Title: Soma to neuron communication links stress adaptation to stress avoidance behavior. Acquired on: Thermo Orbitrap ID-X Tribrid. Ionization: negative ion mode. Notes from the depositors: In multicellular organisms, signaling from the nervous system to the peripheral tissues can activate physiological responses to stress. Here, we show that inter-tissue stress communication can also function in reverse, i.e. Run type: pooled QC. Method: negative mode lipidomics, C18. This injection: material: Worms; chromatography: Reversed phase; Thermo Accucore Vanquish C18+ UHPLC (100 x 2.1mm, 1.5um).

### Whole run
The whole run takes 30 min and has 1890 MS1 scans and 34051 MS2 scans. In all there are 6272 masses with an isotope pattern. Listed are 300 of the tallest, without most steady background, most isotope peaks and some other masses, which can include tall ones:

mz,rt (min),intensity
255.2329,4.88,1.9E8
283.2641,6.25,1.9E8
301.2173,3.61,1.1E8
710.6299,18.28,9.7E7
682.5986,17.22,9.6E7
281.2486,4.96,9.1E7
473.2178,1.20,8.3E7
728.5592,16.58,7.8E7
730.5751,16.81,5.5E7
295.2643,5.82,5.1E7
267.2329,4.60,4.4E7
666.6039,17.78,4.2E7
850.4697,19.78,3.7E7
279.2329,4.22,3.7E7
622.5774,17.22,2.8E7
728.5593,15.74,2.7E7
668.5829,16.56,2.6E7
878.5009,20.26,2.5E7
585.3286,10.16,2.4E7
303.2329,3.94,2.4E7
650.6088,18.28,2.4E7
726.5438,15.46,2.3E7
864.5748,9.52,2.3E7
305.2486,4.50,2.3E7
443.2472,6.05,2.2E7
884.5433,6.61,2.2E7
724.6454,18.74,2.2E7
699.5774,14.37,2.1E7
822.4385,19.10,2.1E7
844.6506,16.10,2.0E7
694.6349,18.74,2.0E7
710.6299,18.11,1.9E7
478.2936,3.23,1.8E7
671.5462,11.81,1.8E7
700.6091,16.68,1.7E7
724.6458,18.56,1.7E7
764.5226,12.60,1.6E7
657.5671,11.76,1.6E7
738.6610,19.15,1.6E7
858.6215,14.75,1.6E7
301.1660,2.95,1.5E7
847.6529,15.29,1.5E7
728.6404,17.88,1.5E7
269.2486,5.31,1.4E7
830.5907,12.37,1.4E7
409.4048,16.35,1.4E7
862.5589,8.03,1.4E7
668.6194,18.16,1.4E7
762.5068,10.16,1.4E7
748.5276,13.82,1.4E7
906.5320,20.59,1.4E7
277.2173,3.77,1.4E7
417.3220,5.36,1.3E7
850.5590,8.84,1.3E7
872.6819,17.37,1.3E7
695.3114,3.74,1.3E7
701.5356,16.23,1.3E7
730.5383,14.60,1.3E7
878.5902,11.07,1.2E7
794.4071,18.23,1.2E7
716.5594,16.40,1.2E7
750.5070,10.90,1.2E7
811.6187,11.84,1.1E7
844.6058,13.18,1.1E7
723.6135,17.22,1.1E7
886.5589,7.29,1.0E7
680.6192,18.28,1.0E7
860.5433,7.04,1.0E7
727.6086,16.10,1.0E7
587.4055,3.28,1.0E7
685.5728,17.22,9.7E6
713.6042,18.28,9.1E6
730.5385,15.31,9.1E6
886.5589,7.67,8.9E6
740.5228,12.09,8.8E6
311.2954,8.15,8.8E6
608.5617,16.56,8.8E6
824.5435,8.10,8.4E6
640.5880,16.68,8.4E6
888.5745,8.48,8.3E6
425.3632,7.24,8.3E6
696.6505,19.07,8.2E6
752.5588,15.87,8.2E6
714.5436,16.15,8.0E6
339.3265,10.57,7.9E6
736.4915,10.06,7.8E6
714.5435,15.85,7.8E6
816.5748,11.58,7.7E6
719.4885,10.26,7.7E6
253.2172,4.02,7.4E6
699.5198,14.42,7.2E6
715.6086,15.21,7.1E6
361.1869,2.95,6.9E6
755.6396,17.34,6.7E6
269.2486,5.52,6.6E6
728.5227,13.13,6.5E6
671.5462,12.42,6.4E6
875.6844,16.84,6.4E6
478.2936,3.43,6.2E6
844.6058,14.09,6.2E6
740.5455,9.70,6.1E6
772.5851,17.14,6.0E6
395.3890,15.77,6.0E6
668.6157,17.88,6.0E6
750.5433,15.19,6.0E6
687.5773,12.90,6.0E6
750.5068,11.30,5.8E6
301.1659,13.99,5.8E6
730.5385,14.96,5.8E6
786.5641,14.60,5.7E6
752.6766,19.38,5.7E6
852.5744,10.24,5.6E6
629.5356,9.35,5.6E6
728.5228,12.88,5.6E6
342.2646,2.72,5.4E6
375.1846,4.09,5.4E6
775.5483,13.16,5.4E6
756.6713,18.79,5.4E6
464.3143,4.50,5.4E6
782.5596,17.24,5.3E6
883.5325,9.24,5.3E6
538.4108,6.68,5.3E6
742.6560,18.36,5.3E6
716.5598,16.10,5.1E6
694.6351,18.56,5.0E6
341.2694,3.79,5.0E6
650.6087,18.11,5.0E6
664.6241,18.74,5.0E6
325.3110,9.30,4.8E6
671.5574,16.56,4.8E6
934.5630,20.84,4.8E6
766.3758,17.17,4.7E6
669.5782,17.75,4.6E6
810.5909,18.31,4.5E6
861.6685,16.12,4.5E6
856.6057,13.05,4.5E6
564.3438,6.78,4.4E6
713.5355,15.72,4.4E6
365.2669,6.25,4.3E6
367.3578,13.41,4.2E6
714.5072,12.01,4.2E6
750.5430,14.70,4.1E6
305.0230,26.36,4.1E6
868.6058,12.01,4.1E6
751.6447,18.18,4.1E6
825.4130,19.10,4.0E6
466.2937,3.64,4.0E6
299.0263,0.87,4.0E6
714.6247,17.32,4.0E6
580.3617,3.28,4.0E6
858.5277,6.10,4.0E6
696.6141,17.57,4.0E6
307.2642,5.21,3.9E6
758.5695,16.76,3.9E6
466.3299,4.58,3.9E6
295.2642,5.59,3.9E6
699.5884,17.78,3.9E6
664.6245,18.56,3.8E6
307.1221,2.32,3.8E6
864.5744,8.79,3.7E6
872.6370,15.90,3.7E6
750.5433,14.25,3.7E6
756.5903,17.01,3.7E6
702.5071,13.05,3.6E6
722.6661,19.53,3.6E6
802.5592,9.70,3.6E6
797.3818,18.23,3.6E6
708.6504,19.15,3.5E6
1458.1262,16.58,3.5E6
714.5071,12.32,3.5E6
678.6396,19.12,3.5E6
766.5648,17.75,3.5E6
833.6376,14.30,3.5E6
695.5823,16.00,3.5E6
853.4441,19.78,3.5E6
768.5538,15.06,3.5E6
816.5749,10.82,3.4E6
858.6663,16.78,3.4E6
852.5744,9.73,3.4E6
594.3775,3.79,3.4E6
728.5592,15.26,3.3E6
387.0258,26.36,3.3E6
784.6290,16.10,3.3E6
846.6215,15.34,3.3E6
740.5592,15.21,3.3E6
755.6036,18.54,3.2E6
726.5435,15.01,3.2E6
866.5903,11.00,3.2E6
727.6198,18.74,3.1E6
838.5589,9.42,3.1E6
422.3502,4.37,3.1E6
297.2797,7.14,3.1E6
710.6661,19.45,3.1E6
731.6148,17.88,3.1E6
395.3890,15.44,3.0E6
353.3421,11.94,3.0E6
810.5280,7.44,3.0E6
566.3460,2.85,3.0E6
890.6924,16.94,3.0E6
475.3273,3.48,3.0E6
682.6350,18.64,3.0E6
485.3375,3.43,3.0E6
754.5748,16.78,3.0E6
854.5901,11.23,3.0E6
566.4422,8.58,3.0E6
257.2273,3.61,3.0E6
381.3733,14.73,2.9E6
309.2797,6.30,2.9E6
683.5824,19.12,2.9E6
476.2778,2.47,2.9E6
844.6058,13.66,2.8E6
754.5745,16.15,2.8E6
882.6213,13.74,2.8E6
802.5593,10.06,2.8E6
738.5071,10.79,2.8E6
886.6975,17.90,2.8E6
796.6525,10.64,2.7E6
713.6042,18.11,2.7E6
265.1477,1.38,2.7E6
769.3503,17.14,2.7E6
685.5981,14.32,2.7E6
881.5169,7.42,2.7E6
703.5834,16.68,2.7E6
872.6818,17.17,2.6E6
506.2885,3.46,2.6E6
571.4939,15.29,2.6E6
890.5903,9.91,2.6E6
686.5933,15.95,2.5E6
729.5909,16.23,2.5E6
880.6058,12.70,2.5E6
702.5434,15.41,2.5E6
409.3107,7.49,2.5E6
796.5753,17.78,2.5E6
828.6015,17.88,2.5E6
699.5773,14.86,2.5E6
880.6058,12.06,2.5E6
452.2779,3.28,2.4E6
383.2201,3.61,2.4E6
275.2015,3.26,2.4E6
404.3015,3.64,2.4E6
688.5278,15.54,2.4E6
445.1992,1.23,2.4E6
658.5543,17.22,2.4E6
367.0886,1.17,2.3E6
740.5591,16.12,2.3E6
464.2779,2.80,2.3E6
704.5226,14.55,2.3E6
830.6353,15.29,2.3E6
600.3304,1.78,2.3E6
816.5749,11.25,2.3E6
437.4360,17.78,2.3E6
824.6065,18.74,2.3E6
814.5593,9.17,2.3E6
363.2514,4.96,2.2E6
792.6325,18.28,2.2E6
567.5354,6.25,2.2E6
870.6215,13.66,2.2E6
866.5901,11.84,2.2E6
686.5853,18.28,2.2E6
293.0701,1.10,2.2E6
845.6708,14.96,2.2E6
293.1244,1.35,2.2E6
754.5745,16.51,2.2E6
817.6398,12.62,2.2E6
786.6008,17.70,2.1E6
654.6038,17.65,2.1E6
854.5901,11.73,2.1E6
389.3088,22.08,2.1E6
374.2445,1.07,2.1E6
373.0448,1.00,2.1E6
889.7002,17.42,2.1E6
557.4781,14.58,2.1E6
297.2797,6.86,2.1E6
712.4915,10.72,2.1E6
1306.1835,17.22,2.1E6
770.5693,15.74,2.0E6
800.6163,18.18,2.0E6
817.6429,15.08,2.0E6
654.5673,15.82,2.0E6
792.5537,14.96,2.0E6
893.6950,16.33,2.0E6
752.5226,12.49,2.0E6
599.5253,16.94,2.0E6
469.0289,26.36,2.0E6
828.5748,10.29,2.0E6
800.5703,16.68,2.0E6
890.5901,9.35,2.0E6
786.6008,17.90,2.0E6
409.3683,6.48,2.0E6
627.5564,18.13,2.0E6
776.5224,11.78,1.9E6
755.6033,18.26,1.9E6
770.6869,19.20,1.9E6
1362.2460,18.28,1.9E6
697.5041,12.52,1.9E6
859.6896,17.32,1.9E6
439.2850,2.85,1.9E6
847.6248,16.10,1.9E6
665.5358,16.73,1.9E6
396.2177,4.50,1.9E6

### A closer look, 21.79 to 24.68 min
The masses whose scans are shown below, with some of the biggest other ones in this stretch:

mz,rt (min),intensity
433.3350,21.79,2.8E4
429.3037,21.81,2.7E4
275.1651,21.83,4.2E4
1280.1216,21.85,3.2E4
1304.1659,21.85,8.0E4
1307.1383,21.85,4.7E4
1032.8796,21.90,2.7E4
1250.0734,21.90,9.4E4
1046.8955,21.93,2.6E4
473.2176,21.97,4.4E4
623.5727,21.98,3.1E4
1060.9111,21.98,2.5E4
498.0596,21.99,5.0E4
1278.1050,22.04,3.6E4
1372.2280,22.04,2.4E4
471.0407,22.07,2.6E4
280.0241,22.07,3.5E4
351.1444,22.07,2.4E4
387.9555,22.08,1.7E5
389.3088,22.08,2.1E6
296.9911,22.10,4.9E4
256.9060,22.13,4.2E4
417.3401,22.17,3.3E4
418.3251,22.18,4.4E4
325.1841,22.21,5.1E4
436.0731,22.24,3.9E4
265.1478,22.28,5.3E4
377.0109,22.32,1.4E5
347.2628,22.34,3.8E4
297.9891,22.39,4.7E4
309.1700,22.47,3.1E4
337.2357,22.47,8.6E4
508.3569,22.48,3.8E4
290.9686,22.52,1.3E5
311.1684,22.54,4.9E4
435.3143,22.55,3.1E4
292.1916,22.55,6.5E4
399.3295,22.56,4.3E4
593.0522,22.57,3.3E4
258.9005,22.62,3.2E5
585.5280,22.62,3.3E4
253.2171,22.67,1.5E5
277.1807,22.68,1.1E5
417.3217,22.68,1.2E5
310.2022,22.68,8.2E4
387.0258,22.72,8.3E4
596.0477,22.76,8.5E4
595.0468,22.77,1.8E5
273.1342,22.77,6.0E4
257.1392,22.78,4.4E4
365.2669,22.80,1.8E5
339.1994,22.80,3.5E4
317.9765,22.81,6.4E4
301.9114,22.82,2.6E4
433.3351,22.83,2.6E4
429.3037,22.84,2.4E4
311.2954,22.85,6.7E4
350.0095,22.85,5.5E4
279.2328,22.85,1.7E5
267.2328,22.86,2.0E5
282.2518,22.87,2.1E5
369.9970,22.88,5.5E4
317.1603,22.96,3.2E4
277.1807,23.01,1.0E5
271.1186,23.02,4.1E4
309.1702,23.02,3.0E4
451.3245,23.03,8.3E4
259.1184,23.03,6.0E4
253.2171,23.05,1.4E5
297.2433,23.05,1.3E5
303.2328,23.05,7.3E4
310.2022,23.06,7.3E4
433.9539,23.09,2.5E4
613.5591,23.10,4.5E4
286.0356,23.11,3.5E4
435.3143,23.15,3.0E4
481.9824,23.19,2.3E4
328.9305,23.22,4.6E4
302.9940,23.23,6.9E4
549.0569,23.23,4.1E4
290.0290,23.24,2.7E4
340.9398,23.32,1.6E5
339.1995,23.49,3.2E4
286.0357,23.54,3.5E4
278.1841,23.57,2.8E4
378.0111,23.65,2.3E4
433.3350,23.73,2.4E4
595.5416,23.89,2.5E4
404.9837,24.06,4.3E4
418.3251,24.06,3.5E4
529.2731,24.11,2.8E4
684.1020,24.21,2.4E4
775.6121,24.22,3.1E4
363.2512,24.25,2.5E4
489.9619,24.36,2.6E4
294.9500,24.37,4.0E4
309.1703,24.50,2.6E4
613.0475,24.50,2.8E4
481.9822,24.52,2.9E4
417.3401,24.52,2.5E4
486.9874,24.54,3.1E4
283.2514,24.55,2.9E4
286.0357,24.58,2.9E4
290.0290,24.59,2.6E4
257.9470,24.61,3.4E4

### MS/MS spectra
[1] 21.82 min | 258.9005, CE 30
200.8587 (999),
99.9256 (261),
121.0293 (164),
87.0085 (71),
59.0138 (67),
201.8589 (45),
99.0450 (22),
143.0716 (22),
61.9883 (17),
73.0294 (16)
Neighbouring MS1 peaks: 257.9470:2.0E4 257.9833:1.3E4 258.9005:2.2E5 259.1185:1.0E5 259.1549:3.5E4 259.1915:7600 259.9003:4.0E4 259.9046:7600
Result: Likely inorganic or metal-containing ion. Estimated probability 0.80.

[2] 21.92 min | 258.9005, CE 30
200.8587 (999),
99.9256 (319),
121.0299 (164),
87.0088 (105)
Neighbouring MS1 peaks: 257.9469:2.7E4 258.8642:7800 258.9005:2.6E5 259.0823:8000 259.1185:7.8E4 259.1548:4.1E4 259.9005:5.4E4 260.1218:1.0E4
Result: Likely inorganic or metal-containing ion. Estimated probability 0.80.

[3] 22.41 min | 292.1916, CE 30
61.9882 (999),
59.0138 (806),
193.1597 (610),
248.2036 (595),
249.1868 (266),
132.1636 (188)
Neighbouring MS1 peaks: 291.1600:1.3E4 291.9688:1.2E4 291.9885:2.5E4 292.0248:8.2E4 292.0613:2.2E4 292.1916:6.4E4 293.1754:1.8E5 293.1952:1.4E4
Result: The ion is C17H26NO3-. Another ion of the same compound would help confirm this. Estimated probability 0.90.
Peaks: 59.0138 C2H3O2-; 193.1597 C13H21O- (loss of C4H5NO2); 249.1868 C16H25O2- (loss of HNCO)

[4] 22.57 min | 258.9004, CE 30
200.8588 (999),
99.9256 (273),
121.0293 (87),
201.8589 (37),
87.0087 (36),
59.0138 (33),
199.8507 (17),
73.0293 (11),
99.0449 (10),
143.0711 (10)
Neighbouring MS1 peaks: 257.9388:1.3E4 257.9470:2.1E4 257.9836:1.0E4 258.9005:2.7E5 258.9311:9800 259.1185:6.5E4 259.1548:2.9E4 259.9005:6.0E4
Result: Likely inorganic or metal-containing ion. Estimated probability 0.80.

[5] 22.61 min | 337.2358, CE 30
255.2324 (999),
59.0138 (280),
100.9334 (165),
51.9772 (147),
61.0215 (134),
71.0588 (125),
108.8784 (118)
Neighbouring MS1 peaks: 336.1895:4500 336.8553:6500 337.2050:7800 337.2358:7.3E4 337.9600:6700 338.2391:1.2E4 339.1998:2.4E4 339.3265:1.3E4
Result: The ion is C18H34NaO4-. Another ion of the same compound would help confirm this. Estimated probability 0.90.
Peaks: 59.0138 C2H3O2-; 255.2324 C16H31O2- (loss of C2H3NaO2)

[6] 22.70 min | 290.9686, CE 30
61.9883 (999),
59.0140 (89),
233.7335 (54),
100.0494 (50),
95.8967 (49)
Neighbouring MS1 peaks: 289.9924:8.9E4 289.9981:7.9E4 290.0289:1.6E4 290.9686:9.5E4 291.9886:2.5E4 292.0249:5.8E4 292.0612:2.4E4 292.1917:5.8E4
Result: Tentative formulas, best first: C8H5Cl2N4O4- 0.35.

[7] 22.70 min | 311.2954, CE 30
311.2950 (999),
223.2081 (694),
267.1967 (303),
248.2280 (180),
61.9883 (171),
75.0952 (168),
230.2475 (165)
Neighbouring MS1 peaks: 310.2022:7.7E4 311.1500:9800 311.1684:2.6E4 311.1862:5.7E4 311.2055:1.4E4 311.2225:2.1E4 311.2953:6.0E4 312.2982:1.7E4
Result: Best ion formula, uncertain: C20H39O2-. This scan alone may not settle the call. The spectrum may be mixed.

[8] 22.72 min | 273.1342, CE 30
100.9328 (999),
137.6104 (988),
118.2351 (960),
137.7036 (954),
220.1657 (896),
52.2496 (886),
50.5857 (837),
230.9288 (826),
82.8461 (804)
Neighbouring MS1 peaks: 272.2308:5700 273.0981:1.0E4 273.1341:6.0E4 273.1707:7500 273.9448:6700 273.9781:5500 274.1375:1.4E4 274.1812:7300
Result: Best ion formula, uncertain: C13H21O6-. This scan alone may not settle the call. Much of the strong signal is not assigned to this ion.

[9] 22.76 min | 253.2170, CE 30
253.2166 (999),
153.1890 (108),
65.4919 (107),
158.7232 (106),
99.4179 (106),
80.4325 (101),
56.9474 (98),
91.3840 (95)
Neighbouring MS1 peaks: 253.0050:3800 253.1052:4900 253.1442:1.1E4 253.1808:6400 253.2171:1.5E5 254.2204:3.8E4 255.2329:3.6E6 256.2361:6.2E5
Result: Best ion formula, uncertain: C16H29O2-. This scan alone may not settle the call.

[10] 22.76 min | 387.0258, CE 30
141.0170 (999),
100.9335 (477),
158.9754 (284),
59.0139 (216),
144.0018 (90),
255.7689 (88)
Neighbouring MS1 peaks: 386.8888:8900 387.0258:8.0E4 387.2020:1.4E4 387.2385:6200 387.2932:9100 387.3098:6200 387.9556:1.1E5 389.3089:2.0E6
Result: Probably not a sample metabolite as such: salt cluster ion, C10H15O10Na4-. Estimated probability 0.89.

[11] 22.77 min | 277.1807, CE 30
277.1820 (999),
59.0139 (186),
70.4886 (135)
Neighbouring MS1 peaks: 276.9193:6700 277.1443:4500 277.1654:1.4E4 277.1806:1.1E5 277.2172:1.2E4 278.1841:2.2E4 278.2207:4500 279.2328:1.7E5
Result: Best ion formula, uncertain: C17H25O3-. This scan alone may not settle the call. Estimated probability 0.85.
Peaks: 59.0139 C2H3O2-; 277.1820 precursor

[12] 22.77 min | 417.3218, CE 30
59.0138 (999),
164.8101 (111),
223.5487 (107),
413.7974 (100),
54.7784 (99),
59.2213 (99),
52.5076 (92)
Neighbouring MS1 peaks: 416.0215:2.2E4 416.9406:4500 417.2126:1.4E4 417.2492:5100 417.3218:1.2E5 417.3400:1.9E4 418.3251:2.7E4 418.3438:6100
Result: The ion is C23H45O6-. Estimated probability 0.93.
Peaks: 59.0138 C2H3O2-

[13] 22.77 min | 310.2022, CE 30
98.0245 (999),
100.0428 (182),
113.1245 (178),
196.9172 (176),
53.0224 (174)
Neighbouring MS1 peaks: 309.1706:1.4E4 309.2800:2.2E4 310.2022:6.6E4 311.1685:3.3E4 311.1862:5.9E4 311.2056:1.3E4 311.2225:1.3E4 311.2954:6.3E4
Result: Best ion formula, uncertain: C17H28NO4-. Estimated probability 0.54.
Peaks: 98.0245 C4H4NO2-

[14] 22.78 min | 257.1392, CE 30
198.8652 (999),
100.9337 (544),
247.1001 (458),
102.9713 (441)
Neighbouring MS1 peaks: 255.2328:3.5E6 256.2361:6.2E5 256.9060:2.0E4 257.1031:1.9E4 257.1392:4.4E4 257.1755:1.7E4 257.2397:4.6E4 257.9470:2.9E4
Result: Best ion formula, uncertain: C13H21O5-. Another ion of the same compound would help confirm this. The spectrum may be mixed.

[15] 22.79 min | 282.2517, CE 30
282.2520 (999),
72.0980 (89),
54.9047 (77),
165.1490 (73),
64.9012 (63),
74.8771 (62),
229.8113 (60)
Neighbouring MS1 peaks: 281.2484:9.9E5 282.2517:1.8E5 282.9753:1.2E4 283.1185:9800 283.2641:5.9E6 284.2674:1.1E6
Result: Best ion formula, uncertain: C18H33O2-. What was isolated is the M+1 isotope of that ion.

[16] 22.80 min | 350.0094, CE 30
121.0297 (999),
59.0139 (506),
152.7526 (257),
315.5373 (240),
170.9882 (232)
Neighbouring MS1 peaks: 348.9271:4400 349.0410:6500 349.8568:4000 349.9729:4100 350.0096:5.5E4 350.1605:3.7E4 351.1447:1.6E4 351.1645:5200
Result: The ion is C13H10N3O5P2-. Estimated probability 0.92.
Peaks: 59.0139 C2H3O2-; 121.0297 C7H5O2-

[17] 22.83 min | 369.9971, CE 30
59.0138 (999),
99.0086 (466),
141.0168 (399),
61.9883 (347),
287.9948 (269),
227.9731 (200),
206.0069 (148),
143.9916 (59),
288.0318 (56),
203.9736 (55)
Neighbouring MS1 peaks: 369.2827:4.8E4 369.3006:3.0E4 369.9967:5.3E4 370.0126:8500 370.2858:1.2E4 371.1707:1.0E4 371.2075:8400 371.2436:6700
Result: Probably not a sample metabolite as such: magnesium adduct ion, MgC16H9NO6Cl-. Estimated probability 0.51. The spectrum may be mixed.

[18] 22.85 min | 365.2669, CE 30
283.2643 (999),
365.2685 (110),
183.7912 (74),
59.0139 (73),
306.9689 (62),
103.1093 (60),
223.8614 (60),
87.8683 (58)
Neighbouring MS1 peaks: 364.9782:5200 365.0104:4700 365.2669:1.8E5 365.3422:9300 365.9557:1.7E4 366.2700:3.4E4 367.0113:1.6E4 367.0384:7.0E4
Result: Best ion formula, uncertain: C20H38NaO4-. Another ion of the same compound would help confirm this. Estimated probability 0.85.
Peaks: 59.0139 C2H3O2-; 283.2643 C18H35O2- (loss of C2H3NaO2); 365.2685 precursor

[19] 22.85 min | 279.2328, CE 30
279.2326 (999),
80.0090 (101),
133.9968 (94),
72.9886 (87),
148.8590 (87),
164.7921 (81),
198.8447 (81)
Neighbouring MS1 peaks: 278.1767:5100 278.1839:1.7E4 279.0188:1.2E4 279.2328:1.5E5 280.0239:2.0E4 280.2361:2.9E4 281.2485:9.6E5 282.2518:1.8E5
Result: Best ion formula, uncertain: C18H31O2-. This scan alone may not settle the call.

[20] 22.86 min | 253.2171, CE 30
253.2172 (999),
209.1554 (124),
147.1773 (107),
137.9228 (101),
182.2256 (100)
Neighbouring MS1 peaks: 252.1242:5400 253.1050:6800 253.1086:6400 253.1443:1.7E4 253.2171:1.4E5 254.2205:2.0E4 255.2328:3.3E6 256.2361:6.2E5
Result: C16H29O2-; most likely C16H30O2 as [M-H]-. No structure assigned.

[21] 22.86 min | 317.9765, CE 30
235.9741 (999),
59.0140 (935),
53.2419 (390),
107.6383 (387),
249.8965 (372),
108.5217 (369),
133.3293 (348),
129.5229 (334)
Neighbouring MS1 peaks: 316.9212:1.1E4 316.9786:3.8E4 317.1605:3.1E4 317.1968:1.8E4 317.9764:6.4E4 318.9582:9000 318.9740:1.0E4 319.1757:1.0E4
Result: Probably not a sample metabolite as such: salt cluster ion, C6H11NO8PNaK-. This scan alone may not settle the call. Estimated probability 0.93.

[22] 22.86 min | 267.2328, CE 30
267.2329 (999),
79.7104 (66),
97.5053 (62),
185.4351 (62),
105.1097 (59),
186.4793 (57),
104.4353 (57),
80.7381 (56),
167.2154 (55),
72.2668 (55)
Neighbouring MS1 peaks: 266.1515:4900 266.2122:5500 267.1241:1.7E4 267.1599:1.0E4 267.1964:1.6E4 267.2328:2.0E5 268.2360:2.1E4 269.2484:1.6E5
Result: Best ion formula, uncertain: C17H31O2-. This scan alone may not settle the call.

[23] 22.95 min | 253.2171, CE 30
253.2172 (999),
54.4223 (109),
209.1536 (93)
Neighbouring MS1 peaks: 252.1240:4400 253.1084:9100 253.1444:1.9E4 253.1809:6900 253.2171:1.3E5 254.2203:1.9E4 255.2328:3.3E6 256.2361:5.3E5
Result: The ion is C16H29O2-. This scan alone may not settle the call.

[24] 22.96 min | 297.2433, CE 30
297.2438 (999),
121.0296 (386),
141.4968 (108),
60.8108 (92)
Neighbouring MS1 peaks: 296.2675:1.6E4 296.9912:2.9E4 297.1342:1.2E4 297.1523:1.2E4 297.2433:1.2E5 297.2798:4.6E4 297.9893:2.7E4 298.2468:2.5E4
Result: The ion is C18H33O3-. This scan alone may not settle the call. The spectrum may be mixed.

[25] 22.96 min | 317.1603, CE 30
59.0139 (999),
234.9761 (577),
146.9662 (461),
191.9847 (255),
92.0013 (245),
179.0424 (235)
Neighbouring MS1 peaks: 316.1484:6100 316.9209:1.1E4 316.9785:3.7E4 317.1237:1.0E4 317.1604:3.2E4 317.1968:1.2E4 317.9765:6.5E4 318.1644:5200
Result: Best ion formula, uncertain: C15H25O7-. This scan alone may not settle the call. Much of the strong signal is not assigned to this ion. The spectrum may be mixed.

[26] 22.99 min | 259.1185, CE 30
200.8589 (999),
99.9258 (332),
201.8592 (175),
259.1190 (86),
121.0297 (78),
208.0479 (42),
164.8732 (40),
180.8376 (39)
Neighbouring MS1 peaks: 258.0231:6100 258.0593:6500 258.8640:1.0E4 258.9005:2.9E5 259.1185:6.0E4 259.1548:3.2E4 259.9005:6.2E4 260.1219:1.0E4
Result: Likely inorganic or metal-containing ion. Estimated probability 0.80. The spectrum may be mixed.

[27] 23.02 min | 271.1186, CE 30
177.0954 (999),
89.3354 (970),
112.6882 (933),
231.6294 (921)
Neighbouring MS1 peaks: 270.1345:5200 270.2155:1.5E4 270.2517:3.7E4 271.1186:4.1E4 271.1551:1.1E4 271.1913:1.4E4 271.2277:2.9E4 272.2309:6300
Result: Best ion formula, uncertain: C13H19O6-. This scan alone may not settle the call. Much of the strong signal is not assigned to this ion. The spectrum may be mixed.

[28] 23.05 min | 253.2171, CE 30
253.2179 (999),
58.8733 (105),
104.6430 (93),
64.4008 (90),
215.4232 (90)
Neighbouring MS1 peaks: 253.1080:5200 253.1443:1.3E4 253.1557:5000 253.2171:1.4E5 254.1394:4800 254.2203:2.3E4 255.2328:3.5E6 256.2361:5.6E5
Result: Best ion formula, uncertain: C16H29O2-. This scan alone may not settle the call.

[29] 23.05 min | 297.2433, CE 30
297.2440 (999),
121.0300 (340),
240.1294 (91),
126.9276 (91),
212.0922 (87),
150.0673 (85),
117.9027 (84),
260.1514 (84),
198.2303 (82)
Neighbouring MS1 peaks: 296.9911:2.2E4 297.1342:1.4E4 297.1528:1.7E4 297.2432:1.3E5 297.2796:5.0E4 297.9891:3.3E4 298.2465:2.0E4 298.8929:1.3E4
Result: Best ion formula, uncertain: C18H33O3-. The spectrum may be mixed.

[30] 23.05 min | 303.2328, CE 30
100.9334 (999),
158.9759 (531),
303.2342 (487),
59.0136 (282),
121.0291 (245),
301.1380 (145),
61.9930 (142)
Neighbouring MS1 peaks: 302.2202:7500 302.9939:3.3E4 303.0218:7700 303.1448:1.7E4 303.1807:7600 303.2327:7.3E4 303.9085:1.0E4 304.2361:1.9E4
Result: Best ion formula, uncertain: C20H31O2-. This scan alone may not settle the call. Much of the strong signal is not assigned to this ion. The spectrum may be mixed.

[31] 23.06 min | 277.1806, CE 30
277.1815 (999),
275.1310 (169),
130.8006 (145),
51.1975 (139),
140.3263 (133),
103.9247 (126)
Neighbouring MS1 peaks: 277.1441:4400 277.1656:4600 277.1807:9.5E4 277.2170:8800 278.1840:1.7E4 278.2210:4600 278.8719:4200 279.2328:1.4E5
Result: Best ion formula, uncertain: C17H25O3-. This scan alone may not settle the call.

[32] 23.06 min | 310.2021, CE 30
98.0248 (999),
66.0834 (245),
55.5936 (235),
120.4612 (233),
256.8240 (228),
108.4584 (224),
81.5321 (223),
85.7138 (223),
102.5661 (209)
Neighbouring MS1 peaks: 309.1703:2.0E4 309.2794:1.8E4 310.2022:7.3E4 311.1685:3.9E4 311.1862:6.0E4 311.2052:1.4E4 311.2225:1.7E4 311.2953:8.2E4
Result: Best ion formula, uncertain: C17H28NO4-. Much of the strong signal is not assigned to this ion.

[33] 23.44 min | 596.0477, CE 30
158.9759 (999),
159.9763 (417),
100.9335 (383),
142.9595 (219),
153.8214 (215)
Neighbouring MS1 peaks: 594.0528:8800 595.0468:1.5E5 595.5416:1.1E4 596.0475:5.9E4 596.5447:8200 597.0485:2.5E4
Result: Likely inorganic or metal-containing ion. Estimated probability 0.65.

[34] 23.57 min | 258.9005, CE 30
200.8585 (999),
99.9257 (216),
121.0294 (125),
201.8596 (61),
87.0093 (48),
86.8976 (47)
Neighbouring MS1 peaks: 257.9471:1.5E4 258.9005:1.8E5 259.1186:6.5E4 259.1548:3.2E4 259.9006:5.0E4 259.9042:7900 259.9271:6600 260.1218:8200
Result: Likely inorganic or metal-containing ion. Estimated probability 0.80.

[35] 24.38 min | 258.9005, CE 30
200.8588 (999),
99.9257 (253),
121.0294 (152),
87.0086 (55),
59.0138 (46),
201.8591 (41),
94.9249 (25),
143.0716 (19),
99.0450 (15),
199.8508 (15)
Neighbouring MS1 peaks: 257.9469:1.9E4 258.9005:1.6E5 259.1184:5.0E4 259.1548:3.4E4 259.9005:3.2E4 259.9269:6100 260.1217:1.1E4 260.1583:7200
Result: Likely inorganic or metal-containing ion. Estimated probability 0.80.

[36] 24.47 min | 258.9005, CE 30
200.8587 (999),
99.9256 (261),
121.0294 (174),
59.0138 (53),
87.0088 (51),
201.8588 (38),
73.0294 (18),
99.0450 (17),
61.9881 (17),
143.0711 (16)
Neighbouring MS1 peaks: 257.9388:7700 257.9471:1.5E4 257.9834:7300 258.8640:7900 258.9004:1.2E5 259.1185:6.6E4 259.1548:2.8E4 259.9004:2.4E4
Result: Likely inorganic or metal-containing ion. Estimated probability 0.80.

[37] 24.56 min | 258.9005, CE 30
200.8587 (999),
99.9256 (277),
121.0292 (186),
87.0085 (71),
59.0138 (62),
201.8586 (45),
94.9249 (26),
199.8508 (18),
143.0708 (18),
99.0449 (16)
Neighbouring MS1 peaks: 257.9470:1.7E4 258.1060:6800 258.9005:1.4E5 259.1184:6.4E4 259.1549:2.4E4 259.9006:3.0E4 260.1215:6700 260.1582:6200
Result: Likely inorganic or metal-containing ion. Estimated probability 0.80.

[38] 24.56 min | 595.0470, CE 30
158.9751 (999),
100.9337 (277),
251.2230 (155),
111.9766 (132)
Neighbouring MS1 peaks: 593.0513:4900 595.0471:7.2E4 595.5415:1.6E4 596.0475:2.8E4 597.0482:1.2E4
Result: Likely inorganic or metal-containing ion. Estimated probability 0.65.

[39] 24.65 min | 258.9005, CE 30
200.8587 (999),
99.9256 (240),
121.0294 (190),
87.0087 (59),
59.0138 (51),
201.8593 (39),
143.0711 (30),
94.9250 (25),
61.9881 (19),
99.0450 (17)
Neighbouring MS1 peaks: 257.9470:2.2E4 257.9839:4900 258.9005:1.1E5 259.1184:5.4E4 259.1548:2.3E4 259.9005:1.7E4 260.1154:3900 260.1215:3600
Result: Likely inorganic or metal-containing ion. Estimated probability 0.80.

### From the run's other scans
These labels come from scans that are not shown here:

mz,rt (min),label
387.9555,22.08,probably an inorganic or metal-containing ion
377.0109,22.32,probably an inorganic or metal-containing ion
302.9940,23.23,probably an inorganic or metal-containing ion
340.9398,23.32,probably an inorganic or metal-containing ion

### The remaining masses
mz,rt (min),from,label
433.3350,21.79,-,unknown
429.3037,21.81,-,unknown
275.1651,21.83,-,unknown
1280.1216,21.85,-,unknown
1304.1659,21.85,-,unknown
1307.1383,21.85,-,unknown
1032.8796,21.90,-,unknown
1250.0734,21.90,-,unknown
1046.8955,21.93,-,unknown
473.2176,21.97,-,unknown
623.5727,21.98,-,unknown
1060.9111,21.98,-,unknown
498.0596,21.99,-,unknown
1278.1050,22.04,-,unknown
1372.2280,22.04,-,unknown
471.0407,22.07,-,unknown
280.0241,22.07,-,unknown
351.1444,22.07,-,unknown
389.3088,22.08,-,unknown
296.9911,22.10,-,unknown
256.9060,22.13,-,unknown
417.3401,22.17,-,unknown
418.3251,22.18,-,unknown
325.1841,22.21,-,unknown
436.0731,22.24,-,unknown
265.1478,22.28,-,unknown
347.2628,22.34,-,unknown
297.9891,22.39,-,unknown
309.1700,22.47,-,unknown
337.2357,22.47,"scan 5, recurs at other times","probably C18H34NaO4- (perhaps background, or a peak's tail)"
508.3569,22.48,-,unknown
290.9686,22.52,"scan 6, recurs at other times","unknown (perhaps background, or a peak's tail)"
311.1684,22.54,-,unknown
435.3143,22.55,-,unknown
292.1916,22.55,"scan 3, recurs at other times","probably C17H26NO3- (perhaps background, or a peak's tail)"
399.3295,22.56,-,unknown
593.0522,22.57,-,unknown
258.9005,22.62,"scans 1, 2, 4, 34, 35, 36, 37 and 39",probably an inorganic or metal-containing ion
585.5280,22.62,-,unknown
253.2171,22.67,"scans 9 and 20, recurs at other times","probably C16H30O2 [M-H]- (perhaps background, or a peak's tail)"
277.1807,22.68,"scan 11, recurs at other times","tentatively C17H25O3- (perhaps background, or a peak's tail)"
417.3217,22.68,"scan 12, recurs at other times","C23H45O6- (perhaps background, or a peak's tail)"
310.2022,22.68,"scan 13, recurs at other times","tentatively C17H28NO4- (perhaps background, or a peak's tail)"
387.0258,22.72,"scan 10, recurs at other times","probably a salt cluster ion (perhaps background, or a peak's tail)"
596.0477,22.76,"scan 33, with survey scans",probably an isotope peak of 595.0468
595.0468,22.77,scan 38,probably an inorganic or metal-containing ion
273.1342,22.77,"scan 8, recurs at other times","tentatively C13H21O6- (the spectrum may be mixed) (perhaps background, or a peak's tail)"
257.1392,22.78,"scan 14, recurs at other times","tentatively C13H21O5- (the spectrum may be mixed) (perhaps background, or a peak's tail)"
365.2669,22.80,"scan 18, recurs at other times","tentatively C20H38NaO4- (perhaps background, or a peak's tail)"
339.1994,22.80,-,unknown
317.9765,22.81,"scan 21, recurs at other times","probably a salt cluster ion (perhaps background, or a peak's tail)"
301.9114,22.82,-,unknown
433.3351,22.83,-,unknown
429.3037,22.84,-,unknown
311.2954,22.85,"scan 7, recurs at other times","tentatively C20H39O2- (the spectrum may be mixed) (perhaps background, or a peak's tail)"
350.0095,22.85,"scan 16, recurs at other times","C13H10N3O5P2- (perhaps background, or a peak's tail)"
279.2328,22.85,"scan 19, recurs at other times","tentatively C18H31O2- (perhaps background, or a peak's tail)"
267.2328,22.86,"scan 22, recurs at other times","tentatively C17H31O2- (perhaps background, or a peak's tail)"
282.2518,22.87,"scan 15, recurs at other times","perhaps an isotope peak of C18H33O2- (perhaps background, or a peak's tail)"
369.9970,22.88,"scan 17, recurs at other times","probably a magnesium adduct ion (perhaps background, or a peak's tail)"
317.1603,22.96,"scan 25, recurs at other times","tentatively C15H25O7- (the spectrum may be mixed) (perhaps background, or a peak's tail)"
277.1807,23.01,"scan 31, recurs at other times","tentatively C17H25O3- (perhaps background, or a peak's tail)"
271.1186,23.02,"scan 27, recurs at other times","tentatively C13H19O6- (the spectrum may be mixed) (perhaps background, or a peak's tail)"
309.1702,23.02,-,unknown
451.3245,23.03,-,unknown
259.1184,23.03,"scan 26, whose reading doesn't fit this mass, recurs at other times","unknown (perhaps background, or a peak's tail)"
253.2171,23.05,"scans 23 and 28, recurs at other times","probably C16H29O2- (perhaps background, or a peak's tail)"
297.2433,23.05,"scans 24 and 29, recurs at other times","probably C18H33O3- (the spectrum may be mixed) (perhaps background, or a peak's tail)"
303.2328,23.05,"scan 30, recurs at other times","tentatively C20H31O2- (the spectrum may be mixed) (perhaps background, or a peak's tail)"
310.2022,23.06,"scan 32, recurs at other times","tentatively C17H28NO4- (the spectrum may be mixed) (perhaps background, or a peak's tail)"
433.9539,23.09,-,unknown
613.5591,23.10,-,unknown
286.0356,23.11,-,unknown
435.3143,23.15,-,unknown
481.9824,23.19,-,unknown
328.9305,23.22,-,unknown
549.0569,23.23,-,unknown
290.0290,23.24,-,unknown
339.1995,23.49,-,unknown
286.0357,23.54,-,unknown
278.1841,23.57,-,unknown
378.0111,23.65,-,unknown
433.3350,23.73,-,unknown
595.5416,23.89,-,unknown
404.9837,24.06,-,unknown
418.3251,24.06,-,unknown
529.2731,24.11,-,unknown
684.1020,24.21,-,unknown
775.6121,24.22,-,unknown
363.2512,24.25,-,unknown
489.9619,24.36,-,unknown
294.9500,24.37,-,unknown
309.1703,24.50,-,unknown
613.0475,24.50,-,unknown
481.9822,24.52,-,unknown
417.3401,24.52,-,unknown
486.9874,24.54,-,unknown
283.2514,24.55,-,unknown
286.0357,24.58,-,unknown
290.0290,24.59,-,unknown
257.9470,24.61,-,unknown